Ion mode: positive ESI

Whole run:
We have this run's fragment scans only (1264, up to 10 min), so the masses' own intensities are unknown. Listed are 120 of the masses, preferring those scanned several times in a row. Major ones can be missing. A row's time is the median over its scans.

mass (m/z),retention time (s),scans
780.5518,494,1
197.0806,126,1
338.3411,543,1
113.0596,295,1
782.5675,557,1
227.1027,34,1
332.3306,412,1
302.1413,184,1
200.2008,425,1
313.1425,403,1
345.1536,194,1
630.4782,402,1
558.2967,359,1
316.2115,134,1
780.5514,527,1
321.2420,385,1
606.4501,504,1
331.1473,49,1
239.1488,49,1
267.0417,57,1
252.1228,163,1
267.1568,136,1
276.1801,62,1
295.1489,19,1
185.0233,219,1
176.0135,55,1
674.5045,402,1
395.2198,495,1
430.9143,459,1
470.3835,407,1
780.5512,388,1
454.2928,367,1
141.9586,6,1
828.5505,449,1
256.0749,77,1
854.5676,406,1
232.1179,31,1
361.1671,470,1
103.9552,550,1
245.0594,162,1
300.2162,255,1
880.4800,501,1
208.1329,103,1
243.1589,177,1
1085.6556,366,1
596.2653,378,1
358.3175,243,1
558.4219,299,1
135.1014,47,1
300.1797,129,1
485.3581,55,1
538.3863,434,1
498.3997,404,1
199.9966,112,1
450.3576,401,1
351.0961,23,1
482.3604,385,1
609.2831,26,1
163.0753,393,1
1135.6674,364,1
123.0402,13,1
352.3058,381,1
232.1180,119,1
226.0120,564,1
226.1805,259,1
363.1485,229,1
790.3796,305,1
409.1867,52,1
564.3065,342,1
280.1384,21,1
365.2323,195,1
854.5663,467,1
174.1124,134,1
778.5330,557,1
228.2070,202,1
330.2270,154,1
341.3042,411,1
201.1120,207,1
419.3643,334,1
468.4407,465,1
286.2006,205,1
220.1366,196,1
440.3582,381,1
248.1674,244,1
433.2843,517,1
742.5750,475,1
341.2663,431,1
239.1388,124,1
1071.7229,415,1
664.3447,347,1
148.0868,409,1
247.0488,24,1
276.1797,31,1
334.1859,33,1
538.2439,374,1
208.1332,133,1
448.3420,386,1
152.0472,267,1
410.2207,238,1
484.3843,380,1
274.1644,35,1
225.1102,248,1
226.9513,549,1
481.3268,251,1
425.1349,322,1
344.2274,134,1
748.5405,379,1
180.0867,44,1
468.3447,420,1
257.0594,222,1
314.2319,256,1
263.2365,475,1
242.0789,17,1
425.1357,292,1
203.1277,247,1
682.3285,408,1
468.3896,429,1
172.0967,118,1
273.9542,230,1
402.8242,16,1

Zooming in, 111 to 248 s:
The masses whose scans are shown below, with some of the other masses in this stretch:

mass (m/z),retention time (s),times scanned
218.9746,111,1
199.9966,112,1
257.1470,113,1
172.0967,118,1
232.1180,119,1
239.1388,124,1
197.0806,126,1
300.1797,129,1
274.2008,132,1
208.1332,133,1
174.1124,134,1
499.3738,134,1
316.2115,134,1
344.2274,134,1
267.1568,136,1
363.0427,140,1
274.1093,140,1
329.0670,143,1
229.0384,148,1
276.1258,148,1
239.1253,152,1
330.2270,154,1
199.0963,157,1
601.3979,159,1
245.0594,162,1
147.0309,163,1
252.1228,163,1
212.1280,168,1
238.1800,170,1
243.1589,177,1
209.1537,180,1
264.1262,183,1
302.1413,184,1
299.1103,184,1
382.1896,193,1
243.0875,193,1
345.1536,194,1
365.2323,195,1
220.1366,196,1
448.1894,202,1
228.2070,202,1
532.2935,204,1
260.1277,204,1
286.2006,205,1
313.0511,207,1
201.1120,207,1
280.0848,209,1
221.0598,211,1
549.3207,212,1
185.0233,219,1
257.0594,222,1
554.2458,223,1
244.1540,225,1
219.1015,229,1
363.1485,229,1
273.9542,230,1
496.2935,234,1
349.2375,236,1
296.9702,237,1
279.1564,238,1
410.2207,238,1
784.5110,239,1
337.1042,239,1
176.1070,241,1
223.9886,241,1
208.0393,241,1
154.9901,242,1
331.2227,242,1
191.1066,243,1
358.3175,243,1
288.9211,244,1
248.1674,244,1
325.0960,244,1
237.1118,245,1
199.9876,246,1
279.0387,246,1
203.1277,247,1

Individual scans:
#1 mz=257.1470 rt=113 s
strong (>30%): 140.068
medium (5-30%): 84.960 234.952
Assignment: Ion formula C10H22N2NaO4+; adduct and structure open. Estimated probability 0.96. Likely class: Carboxylic acids and derivatives.
Peak formulas, by exact mass: 140.068 C5H11NNaO2+ loss of C5H11NO2

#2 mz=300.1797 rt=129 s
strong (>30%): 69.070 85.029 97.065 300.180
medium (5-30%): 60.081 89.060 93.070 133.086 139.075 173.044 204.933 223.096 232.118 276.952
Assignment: Fragments are those of a acylcarnitine. Mass fits CAR 8:2;O, C15H25NO5, as [M+H]+. The places of the oxygens and of any double bond are not determined.
Peak formulas, by exact mass: 300.180 C15H26NO5+ precursor | 232.118 C10H18NO5+ loss of C5H8 | 223.096 C12H15O4+ | 173.044 C7H9O5+ loss of C8H17N | 139.075 C8H11O2+ loss of C7H15NO3 | 133.086 C6H13O3+ loss of C9H13NO2 | 97.065 C6H9O+ | 93.070 C7H9+ | 89.060 C4H9O2+ | 85.029 C4H5O2+ | 69.070 C5H9+ | 60.081 C3H10N+

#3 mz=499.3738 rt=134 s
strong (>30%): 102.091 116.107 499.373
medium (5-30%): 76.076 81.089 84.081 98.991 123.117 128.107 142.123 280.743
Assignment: Likely formula C27H50N2O6 ([M+H]+, ion C27H51N2O6+). Estimated probability 0.95.
Peak formulas, by exact mass: 499.373 C27H51N2O6+ precursor | 142.123 C8H16NO+ | 128.107 C7H14NO+ | 123.117 C9H15+ | 116.107 C6H14NO+ | 102.091 C5H12NO+ | 84.081 C5H10N+ | 76.076 C3H10NO+

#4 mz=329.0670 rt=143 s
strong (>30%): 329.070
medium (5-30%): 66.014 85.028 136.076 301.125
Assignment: Likely formula C13H14N4O3S ([M+Na]+, ion C13H14N4NaO3S+). Estimated probability 0.80. Likely class: Benzene and substituted derivatives. Another ion of the same compound would help confirm this.
Peak formulas, by exact mass: 329.070 C13H14N4NaO3S+ precursor | 136.076 C8H10NO+ loss of C5H4N3NaO2S | 85.028 C4H5O2+

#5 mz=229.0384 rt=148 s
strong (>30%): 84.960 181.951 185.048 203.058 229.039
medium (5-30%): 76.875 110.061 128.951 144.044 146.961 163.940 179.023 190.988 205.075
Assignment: Mass differences fit CO2 to 185.048. Fragments with one fitting formula: 110.061 C6H8NO+.

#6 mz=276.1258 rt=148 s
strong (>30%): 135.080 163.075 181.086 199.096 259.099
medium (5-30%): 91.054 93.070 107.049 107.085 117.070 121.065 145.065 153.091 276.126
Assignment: Likely formula C12H18O4S ([M+NH4]+, ion C12H22NO4S+). Estimated probability 0.93.
Peak formulas, by exact mass: 276.126 C12H22NO4S+ precursor | 259.099 C12H19O4S+ loss of NH3 | 199.096 C10H15O4+ loss of C2H7NS | 181.086 C10H13O3+ | 163.075 C10H11O2+ | 153.091 C9H13O2+ loss of C3H9NO2S | 145.065 C10H9O+ | 135.080 C9H11O+ | 121.065 C8H9O+ | 117.070 C9H9+ | 107.085 C8H11+ loss of C4H11NO4S | 107.049 C7H7O+ | 93.070 C7H9+ loss of C5H13NO4S | 91.054 C7H7+

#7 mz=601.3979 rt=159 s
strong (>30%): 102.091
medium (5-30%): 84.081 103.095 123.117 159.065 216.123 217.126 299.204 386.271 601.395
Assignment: Fragments with one fitting formula: 159.065 C7H11O4+, 123.117 C9H15+, 102.091 C5H12NO+, 84.081 C5H10N+.

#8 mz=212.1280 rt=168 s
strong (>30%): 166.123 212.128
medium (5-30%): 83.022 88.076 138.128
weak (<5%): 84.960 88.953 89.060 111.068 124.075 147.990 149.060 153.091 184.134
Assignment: Ion formula C11H18NO3+; adduct and structure open. Estimated probability 0.98.
Peak formulas, by exact mass: 212.128 C11H18NO3+ precursor | 184.134 C10H18NO2+ loss of CO | 166.123 C10H16NO+ loss of CH2O2 | 153.091 C9H13O2+ loss of C2H5NO | 149.060 C9H9O2+ | 138.128 C9H16N+ loss of C2H2O3 | 124.075 C7H10NO+ loss of C4H8O2 | 88.076 C4H10NO+ loss of C7H8O2

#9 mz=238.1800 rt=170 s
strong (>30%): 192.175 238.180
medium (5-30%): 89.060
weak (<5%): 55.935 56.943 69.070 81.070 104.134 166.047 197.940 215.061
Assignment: Ion formula C14H24NO2+; adduct and structure open. Estimated probability 0.94. Likely class: Carboxylic acids and derivatives.
Peak formulas, by exact mass: 238.180 C14H24NO2+ precursor | 192.175 C13H22N+ loss of CH2O2 | 81.070 C6H9+ loss of C8H15NO2 | 69.070 C5H9+ loss of C9H15NO2

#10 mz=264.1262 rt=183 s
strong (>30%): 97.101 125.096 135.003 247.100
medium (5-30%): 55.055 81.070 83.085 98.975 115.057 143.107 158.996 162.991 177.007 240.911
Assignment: Ion formula C11H22NO4S+; adduct and structure open. Estimated probability 0.99.
Peak formulas, by exact mass: 247.100 C11H19O4S+ loss of NH3 | 143.107 C8H15O2+ loss of C3H7NO2S | 125.096 C8H13O+ loss of C3H9NO3S | 115.057 C6H11S+ loss of C5H11NO4 | 98.975 H3O4S+ loss of C11H19N | 97.101 C7H13+ loss of C4H9NO4S | 83.085 C6H11+ loss of C5H11NO4S | 81.070 C6H9+ loss of C5H13NO4S | 55.055 C4H7+

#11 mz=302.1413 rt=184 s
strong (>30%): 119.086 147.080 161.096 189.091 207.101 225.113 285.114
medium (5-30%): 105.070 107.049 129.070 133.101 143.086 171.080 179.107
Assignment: Likely formula C14H20O4S ([M+NH4]+, ion C14H24NO4S+). Estimated probability 0.91.
Peak formulas, by exact mass: 285.114 C14H21O4S+ loss of NH3 | 225.113 C12H17O4+ loss of C2H7NS | 207.101 C12H15O3+ | 189.091 C12H13O2+ | 179.107 C11H15O2+ loss of C3H9NO2S | 171.080 C12H11O+ | 161.096 C11H13O+ | 147.080 C10H11O+ | 143.086 C11H11+ | 133.101 C10H13+ loss of C4H11NO4S | 129.070 C10H9+ | 119.086 C9H11+ loss of C5H13NO4S | 107.049 C7H7O+ loss of C7H17NO3S | 105.070 C8H9+ loss of C6H15NO4S

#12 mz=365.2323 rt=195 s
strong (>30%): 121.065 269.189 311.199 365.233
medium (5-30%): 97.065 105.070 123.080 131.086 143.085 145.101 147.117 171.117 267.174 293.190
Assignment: Likely formula C21H32O5 ([M+H]+, ion C21H33O5+). Estimated probability 0.96. Likely class: Steroids and steroid derivatives.
Candidates for C21H32O5 [M+H]+, with the chance of each: 0.46 20alpha-Dihydrocortisol, CC12CCC(=O)C=C1CCC1C2C(O)CC2(C)C1CCC2(O)C(O)CO | 0.08 CC12C(=CC(=O)CC1O)CCC1C2CCC2(C)C1CCC2(O)C(O)CO | 0.46 something else
Peak formulas, by exact mass: 365.233 C21H33O5+ precursor | 293.190 C21H25O+ | 269.189 C19H25O+ | 267.174 C19H23O+ | 171.117 C13H15+ loss of C8H18O5 | 147.117 C11H15+ | 145.101 C11H13+ | 143.085 C11H11+ | 131.086 C10H11+ | 123.080 C8H11O+ | 121.065 C8H9O+ | 105.070 C8H9+ | 97.065 C6H9O+

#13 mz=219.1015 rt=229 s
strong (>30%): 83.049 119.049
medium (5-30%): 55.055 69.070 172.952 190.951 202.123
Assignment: Ion formula C13H15O3+; adduct and structure open. Estimated probability 0.99.
Peak formulas, by exact mass: 119.049 C8H7O+ loss of C5H8O2 | 83.049 C5H7O+ loss of C8H8O2 | 69.070 C5H9+ loss of C8H6O3 | 55.055 C4H7+ loss of C9H8O3

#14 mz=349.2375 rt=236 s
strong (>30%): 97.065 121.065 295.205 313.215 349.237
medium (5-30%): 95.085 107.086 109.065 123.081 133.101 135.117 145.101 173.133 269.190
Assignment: [M+H]+ of C21H32O4; best candidate, uncertain: 20beta-dihydrocorticosterone, CC12CCC(=O)C=C1CCC1C2C(O)CC2(C)C(C(O)CO)CCC12. Estimated probability 0.52. Likely class: Steroids and steroid derivatives.
Candidates for C21H32O4 [M+H]+, with the chance of each: 0.52 20beta-dihydrocorticosterone, CC12CCC(=O)C=C1CCC1C2C(O)CC2(C)C(C(O)CO)CCC12 | 0.05 CC12CCC3C(CCC4=CC(=O)CC(O)C43C)C1CCC2C(O)CO | 0.43 something else
Peak formulas, by exact mass: 349.237 C21H33O4+ precursor | 313.215 C21H29O2+ loss of 2 H2O | 295.205 C21H27O+ loss of 3 H2O | 269.190 C19H25O+ | 173.133 C13H17+ loss of C8H16O4 | 145.101 C11H13+ | 135.117 C10H15+ | 133.101 C10H13+ | 123.081 C8H11O+ | 121.065 C8H9O+ | 109.065 C7H9O+ | 107.086 C8H11+ | 97.065 C6H9O+ | 95.085 C7H11+

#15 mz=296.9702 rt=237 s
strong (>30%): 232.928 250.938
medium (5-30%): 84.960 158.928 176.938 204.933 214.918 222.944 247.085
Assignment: Reads as inorganic or metal-containing ion. Estimated probability 0.80.

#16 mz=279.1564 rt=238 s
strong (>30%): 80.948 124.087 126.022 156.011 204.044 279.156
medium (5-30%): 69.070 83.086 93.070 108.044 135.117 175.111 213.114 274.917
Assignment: Ion formula probably C14H24NaO4+. Another ion of the same compound would help confirm this. Much of the strong signal is not assigned to this ion.

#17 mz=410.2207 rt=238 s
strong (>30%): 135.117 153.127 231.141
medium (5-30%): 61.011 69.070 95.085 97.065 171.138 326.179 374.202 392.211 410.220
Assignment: Likely formula C18H35NO7S ([M+H]+, ion C18H36NO7S+). Estimated probability 0.77.
Peak formulas, by exact mass: 410.220 C18H36NO7S+ precursor | 392.211 C18H34NO6S+ loss of H2O | 326.179 C17H28NO3S+ | 231.141 C12H23O2S+ loss of C6H13NO5 | 171.138 C10H19O2+ | 153.127 C10H17O+ | 135.117 C10H15+ | 97.065 C6H9O+ | 95.085 C7H11+ | 69.070 C5H9+ | 61.011 C2H5S+

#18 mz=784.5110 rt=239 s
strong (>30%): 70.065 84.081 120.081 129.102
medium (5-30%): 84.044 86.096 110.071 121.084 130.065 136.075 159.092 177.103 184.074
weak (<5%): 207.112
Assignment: Fragments with one fitting formula: 159.092 C10H11N2+, 130.065 C9H8N+, 129.102 C6H13N2O+, 120.081 C8H10N+, 110.071 C5H8N3+, 86.096 C5H12N+, 84.081 C5H10N+, 84.044 C4H6NO+, 70.065 C4H8N+. Commonly read as 159.092 (tryptophan immonium), 120.081 (phenylalanine immonium), 110.071 (histidine immonium), though other structures fit.

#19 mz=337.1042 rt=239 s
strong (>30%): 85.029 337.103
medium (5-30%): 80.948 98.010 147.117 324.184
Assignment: Fragments with one fitting formula: 147.117 C11H15+, 85.029 C4H5O2+. Formula candidates: C13H22O8P+ 0.20.

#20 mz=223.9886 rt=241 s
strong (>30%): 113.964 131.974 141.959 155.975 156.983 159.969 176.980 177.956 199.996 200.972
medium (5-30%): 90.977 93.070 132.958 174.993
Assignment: Reads as inorganic or metal-containing ion. Estimated probability 0.80.

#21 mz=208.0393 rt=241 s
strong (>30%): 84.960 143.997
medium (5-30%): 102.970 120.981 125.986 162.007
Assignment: Probably not a sample metabolite as such: calcium adduct ion, CaC7H10N3O2+. Estimated probability 0.80.

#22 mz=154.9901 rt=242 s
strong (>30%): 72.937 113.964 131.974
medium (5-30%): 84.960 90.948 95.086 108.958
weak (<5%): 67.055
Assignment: Reads as inorganic or metal-containing ion. Estimated probability 0.80.

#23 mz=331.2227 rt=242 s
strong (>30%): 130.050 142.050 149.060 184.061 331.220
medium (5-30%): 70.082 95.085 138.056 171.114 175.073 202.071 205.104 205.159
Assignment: Likely formula C16H30N2O5 ([M+H]+, ion C16H31N2O5+). Estimated probability 0.87. Likely class: Carboxylic acids and derivatives. This scan alone may not settle the call.
Peak formulas, by exact mass: 331.220 C16H31N2O5+ precursor | 205.159 C14H21O+ | 202.071 C8H12NO5+ loss of C8H19N | 171.114 C8H15N2O2+ loss of C8H16O3 | 149.060 C9H9O2+ | 142.050 C6H8NO3+ loss of C10H23NO2 | 138.056 C7H8NO2+ | 130.050 C5H8NO3+ | 95.085 C7H11+

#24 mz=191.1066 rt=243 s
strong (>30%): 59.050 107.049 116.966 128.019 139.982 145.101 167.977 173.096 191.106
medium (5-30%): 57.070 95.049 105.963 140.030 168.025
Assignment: Ion formula probably C12H15O2+. The call may need more than this one scan.

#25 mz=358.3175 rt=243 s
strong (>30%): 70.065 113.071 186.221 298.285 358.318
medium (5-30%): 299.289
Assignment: Ion formula probably C18H40N5O2+. Another ion of the same compound would help confirm this. Estimated probability 0.66.
Peak formulas, by exact mass: 358.318 C18H40N5O2+ precursor | 298.285 C17H36N3O+ loss of CH4N2O | 186.221 C12H28N+ loss of C6H12N4O2 | 113.071 C5H9N2O+ | 70.065 C4H8N+

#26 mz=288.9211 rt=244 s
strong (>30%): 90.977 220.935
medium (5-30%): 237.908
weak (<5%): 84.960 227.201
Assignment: Reads as inorganic or metal-containing ion. Estimated probability 0.80.

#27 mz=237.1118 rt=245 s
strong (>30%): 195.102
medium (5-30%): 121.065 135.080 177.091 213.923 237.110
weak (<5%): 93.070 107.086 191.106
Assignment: Likely formula C13H16O4 ([M+H]+, ion C13H17O4+). Estimated probability 0.84.
Peak formulas, by exact mass: 237.110 C13H17O4+ precursor | 195.102 C11H15O3+ loss of C2H2O | 191.106 C12H15O2+ loss of CH2O2 | 177.091 C11H13O2+ loss of C2H4O2 | 135.080 C9H11O+ loss of C4H6O3 | 121.065 C8H9O+ loss of C5H8O3 | 107.086 C8H11+ loss of C5H6O4 | 93.070 C7H9+ loss of C6H8O4

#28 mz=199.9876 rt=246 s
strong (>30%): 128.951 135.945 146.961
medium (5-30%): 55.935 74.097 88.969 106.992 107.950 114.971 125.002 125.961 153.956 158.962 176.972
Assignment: Reads as inorganic or metal-containing ion. Estimated probability 0.80.

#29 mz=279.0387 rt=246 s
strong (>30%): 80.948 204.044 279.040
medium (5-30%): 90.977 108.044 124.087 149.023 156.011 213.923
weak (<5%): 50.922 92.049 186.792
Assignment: Fragments with one fitting formula: 124.087 C6H10N3+, 92.049 C6H6N+.

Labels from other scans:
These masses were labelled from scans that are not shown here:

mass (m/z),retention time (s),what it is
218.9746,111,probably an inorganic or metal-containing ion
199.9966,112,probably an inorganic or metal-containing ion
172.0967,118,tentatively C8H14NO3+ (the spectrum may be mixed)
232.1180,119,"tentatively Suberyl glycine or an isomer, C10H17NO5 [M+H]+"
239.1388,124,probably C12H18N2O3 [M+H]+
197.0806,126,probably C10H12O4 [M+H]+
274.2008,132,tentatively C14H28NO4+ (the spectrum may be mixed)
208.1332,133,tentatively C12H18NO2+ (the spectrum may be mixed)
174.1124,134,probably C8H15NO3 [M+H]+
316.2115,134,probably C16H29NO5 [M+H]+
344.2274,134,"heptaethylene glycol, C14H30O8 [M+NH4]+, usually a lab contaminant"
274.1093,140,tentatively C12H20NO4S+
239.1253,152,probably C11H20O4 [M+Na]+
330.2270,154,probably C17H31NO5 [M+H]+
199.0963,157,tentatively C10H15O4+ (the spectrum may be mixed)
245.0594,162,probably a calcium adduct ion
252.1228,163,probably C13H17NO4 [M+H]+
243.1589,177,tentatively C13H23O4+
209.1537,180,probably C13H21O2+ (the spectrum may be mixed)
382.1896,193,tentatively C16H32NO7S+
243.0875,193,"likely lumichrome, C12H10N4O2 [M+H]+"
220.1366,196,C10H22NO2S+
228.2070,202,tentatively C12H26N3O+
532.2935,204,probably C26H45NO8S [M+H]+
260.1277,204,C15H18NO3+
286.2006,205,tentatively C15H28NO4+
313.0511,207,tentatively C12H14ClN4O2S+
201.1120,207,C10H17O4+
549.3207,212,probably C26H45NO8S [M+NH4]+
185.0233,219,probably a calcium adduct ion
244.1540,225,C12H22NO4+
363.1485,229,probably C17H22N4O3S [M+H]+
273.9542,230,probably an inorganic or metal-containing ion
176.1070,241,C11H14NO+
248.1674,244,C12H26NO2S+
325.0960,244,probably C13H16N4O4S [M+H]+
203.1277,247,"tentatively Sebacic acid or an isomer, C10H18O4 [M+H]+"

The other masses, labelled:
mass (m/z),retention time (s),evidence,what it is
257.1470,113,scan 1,C10H22N2NaO4+
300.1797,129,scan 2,"CAR 8:2;O, C15H25NO5 [M+H]+"
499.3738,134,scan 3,probably C27H50N2O6 [M+H]+
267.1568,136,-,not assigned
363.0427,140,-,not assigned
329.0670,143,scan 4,probably C13H14N4O3S [M+Na]+
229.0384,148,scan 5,not assigned
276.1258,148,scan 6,probably C12H18O4S [M+NH4]+
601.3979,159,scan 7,not assigned
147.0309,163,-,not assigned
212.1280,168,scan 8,C11H18NO3+
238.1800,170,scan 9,C14H24NO2+
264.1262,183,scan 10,C11H22NO4S+
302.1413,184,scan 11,probably C14H20O4S [M+NH4]+
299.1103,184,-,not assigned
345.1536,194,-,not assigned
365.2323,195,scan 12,probably C21H32O5 [M+H]+
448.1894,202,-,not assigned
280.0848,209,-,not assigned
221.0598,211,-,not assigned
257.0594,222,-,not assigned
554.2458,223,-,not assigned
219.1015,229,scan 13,C13H15O3+
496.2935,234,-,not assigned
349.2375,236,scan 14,"tentatively 20beta-dihydrocorticosterone, C21H32O4 [M+H]+"
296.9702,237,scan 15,probably an inorganic or metal-containing ion
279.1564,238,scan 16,tentatively C14H24NaO4+ (the spectrum may be mixed)
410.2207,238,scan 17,probably C18H35NO7S [M+H]+
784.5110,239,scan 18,not assigned
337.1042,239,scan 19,not assigned
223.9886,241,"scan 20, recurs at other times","probably an inorganic or metal-containing ion (perhaps background, or a peak's tail)"
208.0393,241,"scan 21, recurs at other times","probably a calcium adduct ion (perhaps background, or a peak's tail)"
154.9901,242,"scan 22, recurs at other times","probably an inorganic or metal-containing ion (perhaps background, or a peak's tail)"
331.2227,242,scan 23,probably C16H30N2O5 [M+H]+
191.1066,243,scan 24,tentatively C12H15O2+
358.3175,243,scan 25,tentatively C18H40N5O2+
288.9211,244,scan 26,probably an inorganic or metal-containing ion
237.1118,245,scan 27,probably C13H16O4 [M+H]+
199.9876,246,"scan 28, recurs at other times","probably an inorganic or metal-containing ion (perhaps background, or a peak's tail)"
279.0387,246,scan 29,not assigned